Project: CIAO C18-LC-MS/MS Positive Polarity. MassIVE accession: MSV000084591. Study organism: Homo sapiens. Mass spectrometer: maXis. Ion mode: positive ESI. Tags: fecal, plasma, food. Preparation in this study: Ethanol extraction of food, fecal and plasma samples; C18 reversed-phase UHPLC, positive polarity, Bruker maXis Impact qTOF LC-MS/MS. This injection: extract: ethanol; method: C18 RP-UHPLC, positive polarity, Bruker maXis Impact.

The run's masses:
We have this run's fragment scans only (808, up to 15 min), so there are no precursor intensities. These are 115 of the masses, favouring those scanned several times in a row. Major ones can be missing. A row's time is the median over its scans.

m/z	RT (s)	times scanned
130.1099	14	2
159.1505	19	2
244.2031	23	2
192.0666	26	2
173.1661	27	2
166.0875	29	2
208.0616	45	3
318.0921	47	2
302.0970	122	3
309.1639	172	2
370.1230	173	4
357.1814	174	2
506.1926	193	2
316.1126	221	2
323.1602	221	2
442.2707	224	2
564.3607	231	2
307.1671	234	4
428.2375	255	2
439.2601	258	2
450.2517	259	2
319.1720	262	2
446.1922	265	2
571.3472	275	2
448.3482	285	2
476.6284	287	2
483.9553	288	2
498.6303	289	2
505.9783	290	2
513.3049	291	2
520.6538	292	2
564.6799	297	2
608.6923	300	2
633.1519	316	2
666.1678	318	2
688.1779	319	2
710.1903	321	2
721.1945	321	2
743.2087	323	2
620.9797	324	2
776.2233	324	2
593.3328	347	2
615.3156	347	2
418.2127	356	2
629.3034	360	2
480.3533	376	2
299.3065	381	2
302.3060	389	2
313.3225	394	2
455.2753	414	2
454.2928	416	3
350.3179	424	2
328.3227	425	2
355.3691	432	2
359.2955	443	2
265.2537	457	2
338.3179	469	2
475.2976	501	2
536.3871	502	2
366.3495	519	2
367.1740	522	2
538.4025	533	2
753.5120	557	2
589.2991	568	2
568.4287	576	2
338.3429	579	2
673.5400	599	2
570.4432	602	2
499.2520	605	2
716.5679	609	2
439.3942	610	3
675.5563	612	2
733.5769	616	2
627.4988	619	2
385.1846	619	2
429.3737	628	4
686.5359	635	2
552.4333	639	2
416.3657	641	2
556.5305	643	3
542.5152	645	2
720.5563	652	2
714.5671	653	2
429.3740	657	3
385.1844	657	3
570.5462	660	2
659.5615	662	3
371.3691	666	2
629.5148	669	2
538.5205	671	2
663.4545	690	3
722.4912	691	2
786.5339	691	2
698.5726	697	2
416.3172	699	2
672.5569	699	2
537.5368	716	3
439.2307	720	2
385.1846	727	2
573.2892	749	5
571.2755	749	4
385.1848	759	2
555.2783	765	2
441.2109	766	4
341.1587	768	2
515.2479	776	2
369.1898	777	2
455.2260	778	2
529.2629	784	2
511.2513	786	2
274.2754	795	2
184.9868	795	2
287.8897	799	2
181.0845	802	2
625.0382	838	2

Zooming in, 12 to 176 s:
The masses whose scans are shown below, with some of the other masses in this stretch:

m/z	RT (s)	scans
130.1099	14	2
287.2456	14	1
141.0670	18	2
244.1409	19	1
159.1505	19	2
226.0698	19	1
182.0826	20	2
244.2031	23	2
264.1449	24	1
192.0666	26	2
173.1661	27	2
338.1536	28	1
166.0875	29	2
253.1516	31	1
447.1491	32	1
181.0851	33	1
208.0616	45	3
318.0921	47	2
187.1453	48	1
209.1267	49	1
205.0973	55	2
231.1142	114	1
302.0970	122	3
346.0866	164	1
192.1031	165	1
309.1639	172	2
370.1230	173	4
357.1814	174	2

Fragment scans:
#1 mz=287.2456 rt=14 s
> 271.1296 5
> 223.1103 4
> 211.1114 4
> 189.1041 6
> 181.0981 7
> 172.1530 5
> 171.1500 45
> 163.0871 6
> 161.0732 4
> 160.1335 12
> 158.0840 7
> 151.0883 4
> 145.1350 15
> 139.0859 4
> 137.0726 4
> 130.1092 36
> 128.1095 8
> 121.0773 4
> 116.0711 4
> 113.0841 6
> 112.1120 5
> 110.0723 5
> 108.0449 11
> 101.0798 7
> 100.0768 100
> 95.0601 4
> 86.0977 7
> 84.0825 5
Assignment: Small ions: 145.1350 C7H17N2O+, 100.0768 C5H10NO+, 86.0977 C5H12N+, 84.0825 C5H10N+.

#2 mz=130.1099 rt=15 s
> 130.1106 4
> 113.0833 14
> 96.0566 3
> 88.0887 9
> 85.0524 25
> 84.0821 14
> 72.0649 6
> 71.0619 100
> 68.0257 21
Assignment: The ion is C4H12N5+. (p = 0.92). Class: Organonitrogen compounds.
Peaks: 130.1106 C4H12N5+ (precursor) | 113.0833 C4H9N4+ (loss of NH3) | 71.0619 C3H7N2+ (loss of CH5N3)

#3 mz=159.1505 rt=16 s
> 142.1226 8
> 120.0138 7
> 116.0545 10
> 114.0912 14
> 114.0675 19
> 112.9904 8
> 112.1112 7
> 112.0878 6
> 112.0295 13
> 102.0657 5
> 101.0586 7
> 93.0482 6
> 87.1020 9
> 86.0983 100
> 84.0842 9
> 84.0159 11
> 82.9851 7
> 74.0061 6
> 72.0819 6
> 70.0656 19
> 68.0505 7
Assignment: Ion formula probably C8H19N2O+. A better scan would help confirm this. Much of the strong signal is not assigned to this ion.

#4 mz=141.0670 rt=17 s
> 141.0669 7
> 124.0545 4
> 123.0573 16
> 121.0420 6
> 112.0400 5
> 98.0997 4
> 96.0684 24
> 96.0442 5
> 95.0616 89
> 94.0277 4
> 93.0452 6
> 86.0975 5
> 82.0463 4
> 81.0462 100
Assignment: [M+H]+ of C6H8N2O2; best candidate, uncertain: imidazole propionate, O=C(O)CCc1c[nH]cn1. (p = 0.70). Class: Azoles.
Peaks: 141.0669 C6H9N2O2+ (precursor) | 123.0573 C6H7N2O+ (loss of H2O) | 112.0400 C5H6NO2+ (loss of CH3N) | 95.0616 C5H7N2+ (loss of CH2O2) | 93.0452 C5H5N2+ (loss of CH4O2) | 81.0462 C4H5N2+ (loss of C2H4O2)
Ranked candidates for C6H8N2O2 [M+H]+: 0.70 imidazole propionate, O=C(O)CCc1c[nH]cn1 | 0.30 not listed

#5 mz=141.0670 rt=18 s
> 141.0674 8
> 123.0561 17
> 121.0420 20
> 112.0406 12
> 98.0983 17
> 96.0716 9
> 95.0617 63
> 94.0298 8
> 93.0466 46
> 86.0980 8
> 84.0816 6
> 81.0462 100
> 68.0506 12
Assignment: [M+H]+ of C6H8N2O2; best candidate, uncertain: imidazole propionate, O=C(O)CCc1c[nH]cn1. (p = 0.67). Class: Azoles.
Peaks: 141.0674 C6H9N2O2+ (precursor) | 123.0561 C6H7N2O+ (loss of H2O) | 112.0406 C5H6NO2+ (loss of CH3N) | 95.0617 C5H7N2+ (loss of CH2O2) | 94.0298 C5H4NO+ (loss of CH5NO) | 81.0462 C4H5N2+ (loss of C2H4O2) | 68.0506 C4H6N+ (loss of C2H3NO2)
Ranked candidates for C6H8N2O2 [M+H]+: 0.67 imidazole propionate, O=C(O)CCc1c[nH]cn1 | 0.33 not listed

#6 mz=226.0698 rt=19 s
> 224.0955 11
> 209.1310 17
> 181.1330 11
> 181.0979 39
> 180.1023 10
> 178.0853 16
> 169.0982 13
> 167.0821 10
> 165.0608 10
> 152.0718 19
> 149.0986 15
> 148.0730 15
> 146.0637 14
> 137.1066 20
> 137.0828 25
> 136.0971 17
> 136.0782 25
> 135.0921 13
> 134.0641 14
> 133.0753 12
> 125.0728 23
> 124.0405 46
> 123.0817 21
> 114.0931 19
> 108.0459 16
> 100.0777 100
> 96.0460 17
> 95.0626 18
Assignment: Small ions: 114.0931 C6H12NO+, 96.0460 C5H6NO+.

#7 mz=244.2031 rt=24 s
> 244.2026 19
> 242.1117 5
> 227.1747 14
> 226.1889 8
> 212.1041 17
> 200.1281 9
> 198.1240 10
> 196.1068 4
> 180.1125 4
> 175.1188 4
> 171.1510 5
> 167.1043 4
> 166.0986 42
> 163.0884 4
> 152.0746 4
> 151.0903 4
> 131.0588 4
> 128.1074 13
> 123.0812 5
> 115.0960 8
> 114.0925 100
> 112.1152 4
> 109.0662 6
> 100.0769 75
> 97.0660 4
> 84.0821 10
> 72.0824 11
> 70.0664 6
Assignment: The ion is C12H26N3O2+. (p = 0.99).
Peaks: 244.2026 C12H26N3O2+ (precursor) | 171.1510 C9H19N2O+ (loss of C3H7NO) | 128.1074 C7H14NO+ | 114.0925 C6H12NO+ | 109.0662 C7H9O+ | 100.0769 C5H10NO+ | 84.0821 C5H10N+ | 72.0824 C4H10N+ | 70.0664 C4H8N+

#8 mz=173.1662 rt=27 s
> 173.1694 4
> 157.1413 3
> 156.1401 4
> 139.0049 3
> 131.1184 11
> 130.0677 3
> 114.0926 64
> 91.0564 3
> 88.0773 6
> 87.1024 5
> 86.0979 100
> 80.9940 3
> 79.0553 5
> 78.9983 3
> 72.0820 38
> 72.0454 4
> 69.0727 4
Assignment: Likely formula C9H20N2O ([M+H]+, ion C9H21N2O+). (p = 0.96). Class: Carboximidic acids and derivatives.
Peaks: 156.1401 C9H18NO+ (loss of NH3) | 131.1184 C6H15N2O+ (loss of C3H6) | 114.0926 C6H12NO+ (loss of C3H9N) | 88.0773 C4H10NO+ (loss of C5H11N) | 86.0979 C5H12N+ (loss of C4H9NO) | 79.0553 C6H7+ | 72.0820 C4H10N+ | 72.0454 C3H6NO+
Ranked candidates for C9H20N2O [M+H]+: 0.10 N-(5-aminopentyl)butanamide, CCCC(=O)NCCCCCN (in silico) | 0.09 N-(5-aminopentyl)-2-methylpropanamide, CC(C)C(=O)NCCCCCN | 0.81 not listed

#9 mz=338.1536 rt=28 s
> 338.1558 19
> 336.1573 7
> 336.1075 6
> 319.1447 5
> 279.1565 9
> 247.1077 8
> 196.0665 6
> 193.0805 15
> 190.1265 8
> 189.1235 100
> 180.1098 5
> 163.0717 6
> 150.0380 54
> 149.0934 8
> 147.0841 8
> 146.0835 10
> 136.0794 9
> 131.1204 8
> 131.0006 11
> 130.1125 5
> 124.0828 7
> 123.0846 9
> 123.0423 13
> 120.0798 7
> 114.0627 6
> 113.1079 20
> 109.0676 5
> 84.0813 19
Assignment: Small ions: 149.0934 C5H13N2O3+, 113.1079 C6H13N2+, 84.0813 C5H10N+. Possible markers: 84.0813 (lysine or pipecolate immonium).

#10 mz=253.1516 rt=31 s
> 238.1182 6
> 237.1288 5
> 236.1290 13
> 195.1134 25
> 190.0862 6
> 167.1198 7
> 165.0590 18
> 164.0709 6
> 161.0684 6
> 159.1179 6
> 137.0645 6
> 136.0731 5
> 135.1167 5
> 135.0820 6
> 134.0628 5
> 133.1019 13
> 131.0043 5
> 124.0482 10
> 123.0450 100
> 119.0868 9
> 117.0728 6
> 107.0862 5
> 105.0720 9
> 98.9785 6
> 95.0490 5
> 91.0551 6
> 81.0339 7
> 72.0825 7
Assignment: No confident match or formula.

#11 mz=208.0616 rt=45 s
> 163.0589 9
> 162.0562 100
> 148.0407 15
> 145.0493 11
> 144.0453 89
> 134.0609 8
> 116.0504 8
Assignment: Likely formula C10H9NO4 ([M+H]+, ion C10H10NO4+). (p = 0.99). Class: Indoles and derivatives.
Peaks: 162.0562 C9H8NO2+ (loss of CH2O2) | 148.0407 C8H6NO2+ (loss of C2H4O2) | 144.0453 C9H6NO+ (loss of CH2O2 + H2O) | 134.0609 C8H8NO+ (loss of C2H2O3) | 116.0504 C8H6N+ (loss of C2H4O4)
Ranked candidates for C10H9NO4 [M+H]+: 0.14 2-(7-hydroxy-2-oxo-1,3-dihydroindol-3-yl)acetic acid, O=C(O)CC1C(=O)Nc2c(O)cccc21 | 0.05 2-(6-hydroxy-2-oxo-1,3-dihydroindol-3-yl)acetic acid, O=C(O)CC1C(=O)Nc2cc(O)ccc21 | 0.03 2-(5-hydroxy-2-oxo-1,3-dihydroindol-3-yl)acetic acid, O=C(O)CC1C(=O)Nc2ccc(O)cc21 (in silico) | 0.78 not listed

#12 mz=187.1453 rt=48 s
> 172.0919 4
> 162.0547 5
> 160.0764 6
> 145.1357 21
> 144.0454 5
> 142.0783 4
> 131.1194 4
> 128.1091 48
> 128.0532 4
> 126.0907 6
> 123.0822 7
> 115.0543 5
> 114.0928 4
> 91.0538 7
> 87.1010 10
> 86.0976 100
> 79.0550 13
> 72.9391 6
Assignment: Likely formula C9H18N2O2 ([M+H]+, ion C9H19N2O2+). (p = 0.94). Class: Carboxylic acids and derivatives.
Peaks: 145.1357 C7H17N2O+ (loss of C2H2O) | 131.1194 C6H15N2O+ (loss of C3H4O) | 128.1091 C7H14NO+ (loss of C2H5NO) | 114.0928 C6H12NO+ (loss of C3H7NO) | 86.0976 C5H12N+ | 79.0550 C6H7+

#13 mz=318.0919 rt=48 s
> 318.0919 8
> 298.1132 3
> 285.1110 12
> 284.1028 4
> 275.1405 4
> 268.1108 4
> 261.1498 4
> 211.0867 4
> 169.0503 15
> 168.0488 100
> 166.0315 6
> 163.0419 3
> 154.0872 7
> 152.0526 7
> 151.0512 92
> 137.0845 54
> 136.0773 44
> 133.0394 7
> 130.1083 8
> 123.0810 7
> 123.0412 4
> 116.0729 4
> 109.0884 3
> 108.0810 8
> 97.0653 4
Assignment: Small ions: 136.0773 C8H10NO+, 108.0810 C7H10N+. Possible markers: 136.0773 (tyrosine immonium).

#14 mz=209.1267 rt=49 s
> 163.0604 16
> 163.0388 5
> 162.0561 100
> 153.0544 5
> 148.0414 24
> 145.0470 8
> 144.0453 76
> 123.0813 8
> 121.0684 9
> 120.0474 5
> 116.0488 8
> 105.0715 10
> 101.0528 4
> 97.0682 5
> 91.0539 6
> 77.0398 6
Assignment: Appears at about the same time as scan 12, and together they fit one molecule, C9H18N2O2, as [M+H]+ there and [M+Na]+ here. The ion is then C9H18N2NaO2+.

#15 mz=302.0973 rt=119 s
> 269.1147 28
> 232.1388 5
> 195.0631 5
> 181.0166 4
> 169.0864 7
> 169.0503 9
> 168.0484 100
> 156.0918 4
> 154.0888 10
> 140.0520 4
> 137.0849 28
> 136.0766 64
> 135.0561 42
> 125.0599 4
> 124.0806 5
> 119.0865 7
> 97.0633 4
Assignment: [M+H]+ of C15H15N3O2S; best candidate, uncertain: Cc1c[nH]c(CSc2nc3ccc(O)cc3[nH]2)c(C)c1=O. (p = 0.56). Class: Benzimidazoles.
Peaks: 168.0484 C8H10NOS+ | 137.0849 C8H11NO+• | 136.0766 C8H10NO+ | 135.0561 C7H7N2O+ | 119.0865 C9H11+
Ranked candidates for C15H15N3O2S [M+H]+: 0.56 Cc1c[nH]c(CSc2nc3ccc(O)cc3[nH]2)c(C)c1=O | 0.04 COc1ccnc(CSc2nc3c(O)cccc3[nH]2)c1C (in silico) | 0.40 not listed

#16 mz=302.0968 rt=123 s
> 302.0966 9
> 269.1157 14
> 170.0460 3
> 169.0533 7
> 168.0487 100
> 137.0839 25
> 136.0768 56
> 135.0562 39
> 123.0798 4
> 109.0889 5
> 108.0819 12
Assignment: [M+H]+ of C15H15N3O2S; best candidate, uncertain: Cc1c[nH]c(CSc2nc3ccc(O)cc3[nH]2)c(C)c1=O. (p = 0.56). Class: Benzimidazoles.
Peaks: 302.0966 C15H16N3O2S+ (precursor) | 168.0487 C8H10NOS+ | 137.0839 C8H11NO+• | 136.0768 C8H10NO+ | 135.0562 C7H7N2O+ | 108.0819 C7H10N+
Ranked candidates for C15H15N3O2S [M+H]+: 0.56 Cc1c[nH]c(CSc2nc3ccc(O)cc3[nH]2)c(C)c1=O | 0.04 COc1ccnc(CSc2nc3c(O)cccc3[nH]2)c1C (in silico) | 0.40 not listed

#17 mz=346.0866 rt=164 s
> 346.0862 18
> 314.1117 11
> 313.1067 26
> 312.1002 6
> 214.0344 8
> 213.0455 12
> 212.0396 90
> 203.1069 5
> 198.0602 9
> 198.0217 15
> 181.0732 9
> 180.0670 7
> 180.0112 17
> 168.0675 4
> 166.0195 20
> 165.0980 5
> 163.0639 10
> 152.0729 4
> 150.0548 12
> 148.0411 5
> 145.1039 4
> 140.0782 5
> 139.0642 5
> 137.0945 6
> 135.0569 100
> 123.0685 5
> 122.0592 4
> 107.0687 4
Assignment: Likely formula C16H15N3O4S ([M+H]+, ion C16H16N3O4S+). (p = 0.97).
Peaks: 346.0862 C16H16N3O4S+ (precursor) | 313.1067 C16H15N3O4+• | 312.1002 C16H14N3O4+ (loss of H2S) | 214.0344 C12H8NOS+ | 212.0396 C9H10NO3S+ | 198.0602 C9H12NO2S+ | 180.0670 C9H10NO3+ | 168.0675 C8H10NO3+ | 152.0729 C8H10NO2+ | 148.0411 C8H6NO2+ | 135.0569 C7H7N2O+
Ranked candidates for C16H15N3O4S [M+H]+: 0.19 COc1c(C(=O)O)cnc(CSc2nc3ccc(O)cc3[nH]2)c1C (in silico) | 0.81 not listed

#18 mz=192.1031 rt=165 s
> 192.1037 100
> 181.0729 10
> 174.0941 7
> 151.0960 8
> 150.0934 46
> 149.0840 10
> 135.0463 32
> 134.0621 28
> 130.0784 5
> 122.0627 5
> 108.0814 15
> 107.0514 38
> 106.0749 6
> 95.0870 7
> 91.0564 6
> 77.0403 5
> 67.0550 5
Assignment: Ion formula probably C11H14NO2+. The call may need more than this one scan.

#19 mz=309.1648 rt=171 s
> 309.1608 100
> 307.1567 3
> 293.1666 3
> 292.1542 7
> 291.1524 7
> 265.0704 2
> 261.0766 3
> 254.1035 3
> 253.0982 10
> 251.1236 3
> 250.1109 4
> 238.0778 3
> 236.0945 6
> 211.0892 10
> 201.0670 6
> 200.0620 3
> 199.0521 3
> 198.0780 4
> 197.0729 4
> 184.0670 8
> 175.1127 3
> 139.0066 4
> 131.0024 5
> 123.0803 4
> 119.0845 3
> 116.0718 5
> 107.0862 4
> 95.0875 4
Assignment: Small ions: 116.0718 C5H10NO2+, 107.0862 C8H11+.

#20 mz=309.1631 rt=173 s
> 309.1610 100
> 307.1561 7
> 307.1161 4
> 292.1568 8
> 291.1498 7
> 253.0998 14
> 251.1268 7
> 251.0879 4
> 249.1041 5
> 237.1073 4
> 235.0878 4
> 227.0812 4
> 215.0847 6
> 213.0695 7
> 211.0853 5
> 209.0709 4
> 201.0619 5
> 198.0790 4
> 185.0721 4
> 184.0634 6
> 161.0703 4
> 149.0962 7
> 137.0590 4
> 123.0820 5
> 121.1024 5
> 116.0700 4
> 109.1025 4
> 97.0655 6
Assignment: Small ions: 121.1024 C9H13+, 109.1025 C8H13+.

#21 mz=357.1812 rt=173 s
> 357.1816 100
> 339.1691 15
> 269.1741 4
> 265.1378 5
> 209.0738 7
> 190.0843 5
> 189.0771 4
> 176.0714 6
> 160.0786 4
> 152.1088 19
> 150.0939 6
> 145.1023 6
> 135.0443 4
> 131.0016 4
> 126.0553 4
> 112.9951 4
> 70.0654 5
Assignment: Small ions: 152.1088 C9H14NO+, 145.1023 C11H13+, 70.0654 C4H8N+. Possible markers: 70.0654 (proline immonium).

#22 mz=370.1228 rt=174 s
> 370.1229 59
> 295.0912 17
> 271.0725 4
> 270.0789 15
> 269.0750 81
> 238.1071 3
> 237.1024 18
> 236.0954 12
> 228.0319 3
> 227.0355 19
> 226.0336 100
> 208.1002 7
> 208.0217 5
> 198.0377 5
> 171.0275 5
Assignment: Likely formula C19H19N3O3S ([M+H]+, ion C19H20N3O3S+). (p = 0.97).
Peaks: 370.1229 C19H20N3O3S+ (precursor) | 295.0912 C17H15N2OS+ (loss of C2H5NO2) | 236.0954 C15H12N2O+• | 226.0336 C13H8NOS+ | 198.0377 C12H8NS+ | 171.0275 C11H7S+
Ranked candidates for C19H19N3O3S [M+H]+: 0.20 O=C(O)CN1CCN(C2=Nc3ccc(O)cc3Sc3ccccc32)CC1 (in silico) | 0.80 not listed

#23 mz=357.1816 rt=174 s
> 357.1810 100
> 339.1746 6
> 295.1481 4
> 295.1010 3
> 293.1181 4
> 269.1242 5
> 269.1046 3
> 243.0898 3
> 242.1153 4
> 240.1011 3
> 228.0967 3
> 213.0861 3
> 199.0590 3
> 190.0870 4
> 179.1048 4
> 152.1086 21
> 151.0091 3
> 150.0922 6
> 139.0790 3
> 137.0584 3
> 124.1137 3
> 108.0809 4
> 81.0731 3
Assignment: Candidate ion formulas, none certain: C20H25N2O4+ 0.83. The first would be C20H24N2O4 as [M+H]+. Under C20H25N2O4+: peaks explained: 339.1746 C20H23N2O3+, 295.1481 C18H19N2O2+, 293.1181 C19H17O3+, 190.0870 C11H12NO2+, 179.1048 C6H15N2O4+, 152.1086 C9H14NO+, 150.0922 C9H12NO+, 124.1137 C8H14N+, 108.0809 C7H10N+.

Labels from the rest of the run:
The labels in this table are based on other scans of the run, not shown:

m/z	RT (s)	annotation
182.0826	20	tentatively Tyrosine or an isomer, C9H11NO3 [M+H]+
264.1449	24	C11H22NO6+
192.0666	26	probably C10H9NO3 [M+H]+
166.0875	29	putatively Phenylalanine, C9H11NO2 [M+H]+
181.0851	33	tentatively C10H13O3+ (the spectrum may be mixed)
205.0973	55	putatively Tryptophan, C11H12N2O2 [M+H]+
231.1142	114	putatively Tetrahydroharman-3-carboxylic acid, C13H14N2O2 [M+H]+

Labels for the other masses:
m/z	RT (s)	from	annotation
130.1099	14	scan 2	C4H12N5+
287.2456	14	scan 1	unassigned
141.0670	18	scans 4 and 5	tentatively imidazole propionate, C6H8N2O2 [M+H]+
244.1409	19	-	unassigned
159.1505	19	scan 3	tentatively C8H19N2O+ (the spectrum may be mixed)
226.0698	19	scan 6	unassigned
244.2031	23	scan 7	C12H26N3O2+
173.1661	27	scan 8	probably C9H20N2O [M+H]+
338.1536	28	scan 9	unassigned
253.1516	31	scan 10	unassigned
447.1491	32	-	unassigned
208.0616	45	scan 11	probably C10H9NO4 [M+H]+
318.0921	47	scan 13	unassigned
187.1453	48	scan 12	probably C9H18N2O2 [M+H]+
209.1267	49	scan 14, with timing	probably [M+Na]+ of the molecule that gives 187.1453 (C9H18N2O2)
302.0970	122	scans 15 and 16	tentatively Cc1c[nH]c(CSc2nc3ccc(O)cc3[nH]2)c(C)c1=O, C15H15N3O2S [M+H]+
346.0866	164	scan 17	probably C16H15N3O4S [M+H]+
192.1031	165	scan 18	tentatively C11H14NO2+
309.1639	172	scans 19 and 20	unassigned
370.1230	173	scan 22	probably C19H19N3O3S [M+H]+
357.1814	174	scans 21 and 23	unassigned

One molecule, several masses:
- At 48 s, 2 masses probably come from one molecule, C9H18N2O2: 187.1453 [M+H]+ and 209.1267 [M+Na]+.